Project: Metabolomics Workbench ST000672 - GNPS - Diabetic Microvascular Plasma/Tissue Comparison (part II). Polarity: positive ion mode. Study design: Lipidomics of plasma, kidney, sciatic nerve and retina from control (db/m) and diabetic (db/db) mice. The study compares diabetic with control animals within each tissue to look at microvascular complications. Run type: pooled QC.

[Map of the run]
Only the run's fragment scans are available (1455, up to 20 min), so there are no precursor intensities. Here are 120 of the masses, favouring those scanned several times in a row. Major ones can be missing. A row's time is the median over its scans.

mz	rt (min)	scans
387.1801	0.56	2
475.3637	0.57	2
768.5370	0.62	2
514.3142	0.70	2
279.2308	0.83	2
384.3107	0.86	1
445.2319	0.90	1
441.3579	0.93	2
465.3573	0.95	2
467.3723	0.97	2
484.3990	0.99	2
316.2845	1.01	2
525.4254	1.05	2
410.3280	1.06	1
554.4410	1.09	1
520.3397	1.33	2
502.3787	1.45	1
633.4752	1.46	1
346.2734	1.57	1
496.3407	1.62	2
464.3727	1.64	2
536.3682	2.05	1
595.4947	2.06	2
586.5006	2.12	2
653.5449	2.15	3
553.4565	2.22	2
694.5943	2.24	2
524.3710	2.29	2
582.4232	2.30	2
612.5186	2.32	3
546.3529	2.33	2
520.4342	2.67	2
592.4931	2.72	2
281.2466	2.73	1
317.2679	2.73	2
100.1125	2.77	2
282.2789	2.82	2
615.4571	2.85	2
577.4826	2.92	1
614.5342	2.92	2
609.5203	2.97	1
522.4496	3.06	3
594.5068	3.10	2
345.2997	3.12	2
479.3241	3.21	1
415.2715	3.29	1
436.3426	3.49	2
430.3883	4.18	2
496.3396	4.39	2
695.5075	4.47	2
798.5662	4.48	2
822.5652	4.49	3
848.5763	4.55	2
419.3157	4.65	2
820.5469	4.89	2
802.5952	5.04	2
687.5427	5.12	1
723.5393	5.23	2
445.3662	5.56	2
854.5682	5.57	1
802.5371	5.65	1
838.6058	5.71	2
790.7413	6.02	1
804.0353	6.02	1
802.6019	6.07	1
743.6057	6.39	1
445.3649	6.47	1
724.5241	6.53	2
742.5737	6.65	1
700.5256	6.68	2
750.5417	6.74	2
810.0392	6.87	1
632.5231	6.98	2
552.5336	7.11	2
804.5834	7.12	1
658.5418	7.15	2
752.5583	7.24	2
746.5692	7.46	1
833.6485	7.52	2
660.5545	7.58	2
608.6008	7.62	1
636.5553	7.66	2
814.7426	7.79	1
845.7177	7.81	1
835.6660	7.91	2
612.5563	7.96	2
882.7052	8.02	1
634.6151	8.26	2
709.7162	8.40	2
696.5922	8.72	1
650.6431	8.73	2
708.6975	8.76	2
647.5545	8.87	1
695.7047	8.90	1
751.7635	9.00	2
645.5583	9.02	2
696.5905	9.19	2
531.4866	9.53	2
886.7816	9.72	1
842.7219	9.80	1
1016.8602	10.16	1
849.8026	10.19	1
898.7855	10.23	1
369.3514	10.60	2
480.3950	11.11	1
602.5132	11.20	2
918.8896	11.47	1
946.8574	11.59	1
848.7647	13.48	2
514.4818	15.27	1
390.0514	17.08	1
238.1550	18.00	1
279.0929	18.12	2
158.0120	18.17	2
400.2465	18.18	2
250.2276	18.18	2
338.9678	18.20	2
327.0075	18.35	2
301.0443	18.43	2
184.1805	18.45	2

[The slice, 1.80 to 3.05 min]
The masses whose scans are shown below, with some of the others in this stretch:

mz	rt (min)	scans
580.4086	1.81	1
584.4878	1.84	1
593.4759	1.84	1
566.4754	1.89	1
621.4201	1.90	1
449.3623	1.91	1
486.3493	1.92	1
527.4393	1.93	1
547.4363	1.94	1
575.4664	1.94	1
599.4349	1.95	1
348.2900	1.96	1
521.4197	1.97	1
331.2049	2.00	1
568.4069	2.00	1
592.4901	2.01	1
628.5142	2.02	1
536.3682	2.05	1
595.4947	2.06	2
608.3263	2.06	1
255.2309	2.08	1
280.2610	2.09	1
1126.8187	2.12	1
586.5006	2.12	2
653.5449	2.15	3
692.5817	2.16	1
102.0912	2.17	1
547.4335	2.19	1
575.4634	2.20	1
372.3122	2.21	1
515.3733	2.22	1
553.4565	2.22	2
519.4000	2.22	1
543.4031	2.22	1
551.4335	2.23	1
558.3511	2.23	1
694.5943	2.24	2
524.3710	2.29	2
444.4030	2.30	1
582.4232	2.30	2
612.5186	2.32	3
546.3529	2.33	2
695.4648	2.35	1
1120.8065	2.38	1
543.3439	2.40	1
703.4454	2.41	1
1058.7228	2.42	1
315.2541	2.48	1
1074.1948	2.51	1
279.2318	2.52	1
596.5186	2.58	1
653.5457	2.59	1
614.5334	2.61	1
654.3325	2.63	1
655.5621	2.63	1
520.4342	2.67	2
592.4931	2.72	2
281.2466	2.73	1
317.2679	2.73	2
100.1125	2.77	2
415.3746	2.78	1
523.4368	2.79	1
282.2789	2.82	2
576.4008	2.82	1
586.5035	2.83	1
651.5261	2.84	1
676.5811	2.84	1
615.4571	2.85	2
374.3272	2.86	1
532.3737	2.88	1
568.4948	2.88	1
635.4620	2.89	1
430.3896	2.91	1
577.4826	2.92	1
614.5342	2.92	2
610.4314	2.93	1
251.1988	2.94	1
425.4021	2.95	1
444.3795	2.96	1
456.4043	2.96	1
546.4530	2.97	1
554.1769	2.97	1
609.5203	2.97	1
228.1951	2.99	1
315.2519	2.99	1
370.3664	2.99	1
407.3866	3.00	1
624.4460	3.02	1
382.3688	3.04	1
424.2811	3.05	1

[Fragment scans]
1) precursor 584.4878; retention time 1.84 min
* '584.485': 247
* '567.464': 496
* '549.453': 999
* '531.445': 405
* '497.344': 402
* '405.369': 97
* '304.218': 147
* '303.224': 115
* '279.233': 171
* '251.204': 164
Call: Precursor loses NH3 to 567.464, H2O + NH3 to 549.453.

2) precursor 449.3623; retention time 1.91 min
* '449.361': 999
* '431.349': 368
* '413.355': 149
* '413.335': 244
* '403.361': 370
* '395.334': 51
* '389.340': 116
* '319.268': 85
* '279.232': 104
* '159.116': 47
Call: Composition C28H49O4+; not identified further. This ion alone may not settle the call.

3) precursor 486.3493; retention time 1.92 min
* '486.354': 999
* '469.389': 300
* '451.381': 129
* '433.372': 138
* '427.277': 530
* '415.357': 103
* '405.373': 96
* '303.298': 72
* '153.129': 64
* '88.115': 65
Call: Precursor loses C3H9N to 427.277.

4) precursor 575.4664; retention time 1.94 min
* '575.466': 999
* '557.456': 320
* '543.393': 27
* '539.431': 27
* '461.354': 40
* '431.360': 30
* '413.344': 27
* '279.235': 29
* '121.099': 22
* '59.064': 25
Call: Peaks explained: 557.456 C36H61O4+, 413.344 C28H45O2+. Best ion formula, uncertain: C36H63O5+.

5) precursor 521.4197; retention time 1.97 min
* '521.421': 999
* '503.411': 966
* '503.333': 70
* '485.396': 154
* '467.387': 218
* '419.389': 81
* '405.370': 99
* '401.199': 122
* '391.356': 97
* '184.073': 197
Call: Fragments: 503.411 C32H55O4+, 467.387 C32H51O2+, 419.389 C28H51O2+, 391.356 C26H47O2+. Best ion formula, uncertain: C32H57O5+.
Structure candidates for C32H56O5 [M+H]+, most likely first:
  CCCCCCCCOC(=O)CCC(C)C1CCC2C3C(O)CC4CC(O)CCC4(C)C3CC(O)C12C (38%)
  CC(C)CCCCCOC(=O)CCC(C)C1CCC2C3C(O)CC4CC(O)CCC4(C)C3CC(O)C12C (4%)
  other (58%)

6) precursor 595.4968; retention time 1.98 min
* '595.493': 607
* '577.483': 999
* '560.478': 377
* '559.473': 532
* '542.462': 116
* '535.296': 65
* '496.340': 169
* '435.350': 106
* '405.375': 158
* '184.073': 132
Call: Fragment formulas: 577.483 C36H65O5+, 559.473 C36H63O4+, 405.375 C27H49O2+. Ion C36H67O6+, likely [M+H]+ of C36H66O6; structure open.

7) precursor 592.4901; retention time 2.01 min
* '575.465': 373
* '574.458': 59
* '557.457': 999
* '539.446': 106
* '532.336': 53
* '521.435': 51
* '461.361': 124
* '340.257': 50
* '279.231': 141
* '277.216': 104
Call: Ranked ion formulas (unconfirmed): C34H67NNaO5+ 0.27. Precursor loses NH3 to 575.465, H2O + NH3 to 557.457.

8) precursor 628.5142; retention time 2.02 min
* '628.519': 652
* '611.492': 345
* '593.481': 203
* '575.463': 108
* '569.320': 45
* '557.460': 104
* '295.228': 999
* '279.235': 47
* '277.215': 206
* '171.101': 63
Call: Precursor loses NH3 to 611.492, H2O + NH3 to 593.481.

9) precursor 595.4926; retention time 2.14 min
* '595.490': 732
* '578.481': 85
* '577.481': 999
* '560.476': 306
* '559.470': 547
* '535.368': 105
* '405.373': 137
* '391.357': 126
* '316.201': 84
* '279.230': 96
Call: Fragment formulas: 577.481 C36H65O5+, 559.470 C36H63O4+, 405.373 C27H49O2+, 391.357 C26H47O2+. Ion C36H67O6+, likely [M+H]+ of C36H66O6; structure open.

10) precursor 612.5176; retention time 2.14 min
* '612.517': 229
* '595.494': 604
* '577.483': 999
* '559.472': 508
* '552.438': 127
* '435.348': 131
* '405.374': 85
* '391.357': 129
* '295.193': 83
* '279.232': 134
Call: Assigned product ions: 595.494 C36H67O6+, 577.483 C36H65O5+, 559.472 C36H63O4+, 279.232 C18H31O2+. Ion C36H70NO6+, likely [M+NH4]+ of C36H66O6; structure open.

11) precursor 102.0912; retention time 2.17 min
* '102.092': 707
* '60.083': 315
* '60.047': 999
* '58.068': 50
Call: Best ion formula, uncertain: C5H12NO+.

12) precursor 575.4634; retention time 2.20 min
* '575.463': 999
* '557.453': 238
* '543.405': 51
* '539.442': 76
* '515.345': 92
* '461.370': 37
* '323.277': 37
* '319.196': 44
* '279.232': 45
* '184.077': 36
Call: Precursor loses H2O to 557.453, 2 H2O to 539.442.

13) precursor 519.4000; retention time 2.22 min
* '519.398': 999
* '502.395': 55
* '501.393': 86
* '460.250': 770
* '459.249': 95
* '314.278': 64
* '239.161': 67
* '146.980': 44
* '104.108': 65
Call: Precursor loses H2O to 501.393. Low-mass fragments fit 104.108 C5H14NO+.

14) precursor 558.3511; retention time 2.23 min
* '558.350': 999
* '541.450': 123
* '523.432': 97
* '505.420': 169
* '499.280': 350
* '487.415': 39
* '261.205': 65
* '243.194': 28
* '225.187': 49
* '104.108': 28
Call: Precursor loses C3H9N to 499.280. Low-mass fragments fit 104.108 C5H14NO+.

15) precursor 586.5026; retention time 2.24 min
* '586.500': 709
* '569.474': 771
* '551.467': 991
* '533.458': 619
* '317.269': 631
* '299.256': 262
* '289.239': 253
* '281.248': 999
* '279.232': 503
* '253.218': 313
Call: Precursor loses H2O + NH3 to 551.467.

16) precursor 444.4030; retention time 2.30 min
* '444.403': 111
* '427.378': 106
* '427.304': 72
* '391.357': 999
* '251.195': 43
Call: Ion C26H54NO4+, likely [M+NH4]+ of C26H50O4; structure open. Class: Fatty Acyls.

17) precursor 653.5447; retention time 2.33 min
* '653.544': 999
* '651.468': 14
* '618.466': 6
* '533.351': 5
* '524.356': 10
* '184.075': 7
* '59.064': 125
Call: Composition C38H73N2O6+; not identified further. This ion alone may not settle the call.

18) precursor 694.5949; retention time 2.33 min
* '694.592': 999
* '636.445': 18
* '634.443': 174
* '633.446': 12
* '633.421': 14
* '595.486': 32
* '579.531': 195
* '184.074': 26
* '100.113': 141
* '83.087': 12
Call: Low-mass fragments fit 100.113 C6H14N+, 83.087 C6H11+.

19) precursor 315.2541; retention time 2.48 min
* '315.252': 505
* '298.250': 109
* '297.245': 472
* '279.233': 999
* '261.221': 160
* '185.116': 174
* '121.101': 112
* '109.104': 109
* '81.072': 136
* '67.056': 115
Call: Precursor loses H2O to 297.245, 2 H2O to 279.233.

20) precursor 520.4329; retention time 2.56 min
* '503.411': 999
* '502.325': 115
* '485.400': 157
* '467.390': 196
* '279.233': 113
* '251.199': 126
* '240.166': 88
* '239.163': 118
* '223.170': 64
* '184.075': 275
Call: Ranked ion formulas (unconfirmed): C32H58NO4+ 0.22.

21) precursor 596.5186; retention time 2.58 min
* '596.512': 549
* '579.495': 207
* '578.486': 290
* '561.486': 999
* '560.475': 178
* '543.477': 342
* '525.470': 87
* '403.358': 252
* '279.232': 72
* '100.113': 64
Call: Precursor loses NH3 to 579.495. Low-mass fragments fit 100.113 C6H14N+.

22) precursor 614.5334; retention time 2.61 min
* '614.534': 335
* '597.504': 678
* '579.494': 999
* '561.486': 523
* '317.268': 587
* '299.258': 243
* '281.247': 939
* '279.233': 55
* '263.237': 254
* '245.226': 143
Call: Fragment formulas: 561.486 C36H65O4+, 317.268 C18H37O4+, 281.247 C18H33O2+, 263.237 C18H31O+. Ion C36H72NO6+, likely [M+NH4]+ of C36H68O6; structure open.

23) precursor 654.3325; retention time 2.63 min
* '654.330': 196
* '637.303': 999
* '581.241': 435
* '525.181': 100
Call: Assigned ions: 637.303 C33H51O8P2+, 581.241 C29H43O8P2+, 525.181 C25H35O8P2+. [M+NH4]+ of C33H50O8P2; best candidate, uncertain: CC(C)(C)c1ccc(OP2(=O)OCC3(CO2)COP(=O)(Oc2ccc(C(C)(C)C)cc2C(C)(C)C)OC3)c(C(C)(C)C)c1.
Structure candidates for C33H50O8P2 [M+NH4]+, most likely first:
  CC(C)(C)c1ccc(OP2(=O)OCC3(CO2)COP(=O)(Oc2ccc(C(C)(C)C)cc2C(C)(C)C)OC3)c(C(C)(C)C)c1 (63%)
  other (37%)

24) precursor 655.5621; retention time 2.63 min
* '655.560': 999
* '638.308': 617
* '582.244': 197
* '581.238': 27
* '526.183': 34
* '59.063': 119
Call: Composition C38H75N2O6+; not identified further. This ion alone may not settle the call.

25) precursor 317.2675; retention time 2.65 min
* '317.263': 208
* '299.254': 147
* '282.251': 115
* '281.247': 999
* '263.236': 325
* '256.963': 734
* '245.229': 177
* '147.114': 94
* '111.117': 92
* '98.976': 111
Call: Assigned ions: 281.247 C18H33O2+, 263.236 C18H31O+. [M+H]+ of C18H36O4; a weak lead is 9,10-Dihydroxystearic acid, CCCCCCCCC(O)C(O)CCCCCCCC(=O)O or something close to it. Class: Fatty Acyls.
Structure candidates for C18H36O4 [M+H]+, most likely first:
  9,10-Dihydroxystearic acid, CCCCCCCCC(O)C(O)CCCCCCCC(=O)O (32%)
  10,11-dihydroxy stearic acid, CCCCCCCC(O)C(O)CCCCCCCCC(=O)O (4%)
  other (64%)

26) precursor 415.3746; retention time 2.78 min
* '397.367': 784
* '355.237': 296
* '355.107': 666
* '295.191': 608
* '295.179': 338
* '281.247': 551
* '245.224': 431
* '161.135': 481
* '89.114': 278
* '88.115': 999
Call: Precursor loses H2O to 397.367.

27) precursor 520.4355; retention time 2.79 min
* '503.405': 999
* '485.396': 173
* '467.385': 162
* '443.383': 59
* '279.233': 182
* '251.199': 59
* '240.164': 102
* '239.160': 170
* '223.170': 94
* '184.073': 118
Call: Best ion formula, uncertain: C32H58NO4+. This spectrum alone may not be enough to confirm it.

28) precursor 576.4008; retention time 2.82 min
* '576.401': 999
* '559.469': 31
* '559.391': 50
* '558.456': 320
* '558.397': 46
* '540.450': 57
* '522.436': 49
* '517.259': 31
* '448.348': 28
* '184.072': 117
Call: Lipid: LPC 22:2 (C30H58NO7P, [M+H]+).

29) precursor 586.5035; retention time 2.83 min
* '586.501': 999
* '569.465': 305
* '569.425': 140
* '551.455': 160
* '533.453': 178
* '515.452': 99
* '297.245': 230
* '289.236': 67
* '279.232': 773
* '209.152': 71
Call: Fragments: 289.236 C16H33O4+, 279.232 C18H31O2+. Best ion formula, uncertain: C34H68NO6+.

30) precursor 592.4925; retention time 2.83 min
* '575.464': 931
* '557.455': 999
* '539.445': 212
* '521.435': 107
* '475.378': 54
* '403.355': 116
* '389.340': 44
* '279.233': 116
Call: Peaks explained: 575.464 C36H63O5+, 557.455 C36H61O4+, 539.445 C36H59O3+. Ion C36H66NO5+, likely [M+NH4]+ of C36H62O5; structure open.

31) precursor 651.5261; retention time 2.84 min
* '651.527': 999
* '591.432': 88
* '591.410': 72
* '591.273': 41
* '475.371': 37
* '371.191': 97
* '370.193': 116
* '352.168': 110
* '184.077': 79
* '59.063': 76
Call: Unknown.

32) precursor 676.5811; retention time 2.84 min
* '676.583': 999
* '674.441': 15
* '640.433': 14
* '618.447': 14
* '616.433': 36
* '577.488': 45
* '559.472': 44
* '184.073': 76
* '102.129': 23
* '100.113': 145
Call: Low-mass fragments fit 100.113 C6H14N+.

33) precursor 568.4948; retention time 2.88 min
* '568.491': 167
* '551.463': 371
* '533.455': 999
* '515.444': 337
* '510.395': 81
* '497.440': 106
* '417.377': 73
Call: Best ion formula, uncertain: C34H66NO5+. This ion alone may not settle the call.

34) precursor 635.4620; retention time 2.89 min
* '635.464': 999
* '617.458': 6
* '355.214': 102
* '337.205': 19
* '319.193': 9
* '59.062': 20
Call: Best ion formula, uncertain: C36H68KO6+. This ion alone may not settle the call.

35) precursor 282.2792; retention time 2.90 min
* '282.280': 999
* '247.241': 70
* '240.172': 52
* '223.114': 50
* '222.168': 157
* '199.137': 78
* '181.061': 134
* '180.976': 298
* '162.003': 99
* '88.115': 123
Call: Best ion formula, uncertain: C18H36NO+.

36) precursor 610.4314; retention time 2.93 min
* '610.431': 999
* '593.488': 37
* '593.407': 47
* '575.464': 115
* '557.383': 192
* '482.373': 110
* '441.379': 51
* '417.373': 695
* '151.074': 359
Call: Assigned ions: 593.407 C34H57O8+, 557.383 C34H53O6+, 417.373 C28H49O2+. Ion C34H60NO8+, likely [M+NH4]+ of C34H56O8; structure open. Class: Prenol lipids.
Structure candidates for C34H56O8 [M+NH4]+, most likely first:
  Cc1c(OC2OC(C(=O)O)C(O)C(O)C2O)cc2c(c1C)OC(C)(CCCC(C)CCCC(C)CCCC(C)C)CC2 (in silico) (19%)
  other (81%)

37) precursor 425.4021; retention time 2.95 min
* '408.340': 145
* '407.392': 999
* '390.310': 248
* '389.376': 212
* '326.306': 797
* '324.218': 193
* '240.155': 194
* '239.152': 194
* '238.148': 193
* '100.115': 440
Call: Precursor loses H2O to 407.392.

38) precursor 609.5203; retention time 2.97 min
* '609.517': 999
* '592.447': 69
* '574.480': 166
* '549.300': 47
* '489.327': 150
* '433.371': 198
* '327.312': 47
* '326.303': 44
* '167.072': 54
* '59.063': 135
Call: Unknown.

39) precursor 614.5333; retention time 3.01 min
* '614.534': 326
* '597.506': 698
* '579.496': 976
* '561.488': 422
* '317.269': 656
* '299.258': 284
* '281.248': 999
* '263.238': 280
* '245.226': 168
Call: Ion C36H72NO6+, likely [M+NH4]+ of C36H68O6; structure open.

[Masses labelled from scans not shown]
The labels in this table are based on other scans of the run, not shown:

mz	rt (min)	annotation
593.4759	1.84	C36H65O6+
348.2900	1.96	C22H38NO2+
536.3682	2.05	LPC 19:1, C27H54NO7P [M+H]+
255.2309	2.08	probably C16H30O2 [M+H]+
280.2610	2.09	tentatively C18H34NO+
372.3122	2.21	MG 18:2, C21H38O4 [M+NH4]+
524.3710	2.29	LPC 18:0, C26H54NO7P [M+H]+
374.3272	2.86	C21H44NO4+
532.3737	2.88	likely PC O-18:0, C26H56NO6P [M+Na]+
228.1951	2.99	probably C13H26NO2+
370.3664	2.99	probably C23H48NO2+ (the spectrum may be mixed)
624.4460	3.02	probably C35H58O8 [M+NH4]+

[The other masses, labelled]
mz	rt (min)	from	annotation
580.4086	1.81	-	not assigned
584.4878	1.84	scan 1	not assigned
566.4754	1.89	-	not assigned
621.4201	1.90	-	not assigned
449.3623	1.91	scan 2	probably C28H49O4+
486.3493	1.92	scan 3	not assigned
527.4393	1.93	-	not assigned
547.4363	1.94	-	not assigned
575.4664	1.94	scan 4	tentatively C36H63O5+
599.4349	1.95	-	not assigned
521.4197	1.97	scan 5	tentatively C32H57O5+
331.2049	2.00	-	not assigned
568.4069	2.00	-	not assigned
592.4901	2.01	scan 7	not assigned
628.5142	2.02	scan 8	not assigned
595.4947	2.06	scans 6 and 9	probably C36H66O6 [M+H]+
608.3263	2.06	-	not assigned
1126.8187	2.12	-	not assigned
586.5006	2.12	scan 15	not assigned
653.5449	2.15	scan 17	probably C38H73N2O6+
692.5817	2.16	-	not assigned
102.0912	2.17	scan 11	tentatively C5H12NO+
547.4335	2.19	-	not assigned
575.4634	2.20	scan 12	not assigned
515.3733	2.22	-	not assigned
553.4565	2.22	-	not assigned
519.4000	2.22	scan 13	not assigned
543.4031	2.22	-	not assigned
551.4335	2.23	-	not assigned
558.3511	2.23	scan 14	not assigned
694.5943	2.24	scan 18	not assigned
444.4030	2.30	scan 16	probably C26H50O4 [M+NH4]+
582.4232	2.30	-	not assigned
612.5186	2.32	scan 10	probably C36H66O6 [M+NH4]+
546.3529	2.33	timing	probably [M+Na]+ of the molecule that gives 524.3710 (LPC 18:0)
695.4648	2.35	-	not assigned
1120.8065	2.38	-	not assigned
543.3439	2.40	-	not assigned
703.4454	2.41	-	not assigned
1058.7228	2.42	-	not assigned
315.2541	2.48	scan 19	not assigned
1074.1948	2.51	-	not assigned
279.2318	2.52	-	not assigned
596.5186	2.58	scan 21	not assigned
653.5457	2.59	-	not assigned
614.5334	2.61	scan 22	probably C36H68O6 [M+NH4]+
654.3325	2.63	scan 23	tentatively CC(C)(C)c1ccc(OP2(=O)OCC3(CO2)COP(=O)(Oc2ccc(C(C)(C)C)cc2C(C)(C)C)OC3)c(C(C)(C)C)c1, C33H50O8P2 [M+NH4]+, usually a lab contaminant
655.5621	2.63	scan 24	probably C38H75N2O6+
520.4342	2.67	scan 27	tentatively C32H58NO4+
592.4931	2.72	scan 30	probably C36H62O5 [M+NH4]+
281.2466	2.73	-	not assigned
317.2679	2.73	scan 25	tentatively 9,10-Dihydroxystearic acid or an isomer, C18H36O4 [M+H]+
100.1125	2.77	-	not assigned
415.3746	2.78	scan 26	not assigned
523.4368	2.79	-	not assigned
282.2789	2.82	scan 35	tentatively C18H36NO+
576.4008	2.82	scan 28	LPC 22:2, C30H58NO7P [M+H]+
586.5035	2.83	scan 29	tentatively C34H68NO6+
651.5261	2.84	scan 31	not assigned
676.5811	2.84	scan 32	not assigned
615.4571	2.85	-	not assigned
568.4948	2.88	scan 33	tentatively C34H66NO5+
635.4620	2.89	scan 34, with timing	probably [M+K]+ of the molecule that gives 614.5342 (C36H68O6)
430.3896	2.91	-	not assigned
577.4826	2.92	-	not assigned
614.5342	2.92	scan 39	probably C36H68O6 [M+NH4]+
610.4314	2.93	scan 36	probably C34H56O8 [M+NH4]+
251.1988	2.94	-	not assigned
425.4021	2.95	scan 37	not assigned
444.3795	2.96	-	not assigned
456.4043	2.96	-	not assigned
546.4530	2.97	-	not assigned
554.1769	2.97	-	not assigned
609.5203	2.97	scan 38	not assigned
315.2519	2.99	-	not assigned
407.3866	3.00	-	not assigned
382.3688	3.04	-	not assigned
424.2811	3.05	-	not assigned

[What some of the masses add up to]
- At 2.29 min, 2 masses probably come from one molecule, LPC 18:0 (C26H54NO7P): 524.3710 [M+H]+ and 546.3529 [M+Na]+.
- At 2.92 min, 2 masses probably come from one molecule, C36H68O6: 614.5342 [M+NH4]+ and 635.4620 [M+K]+.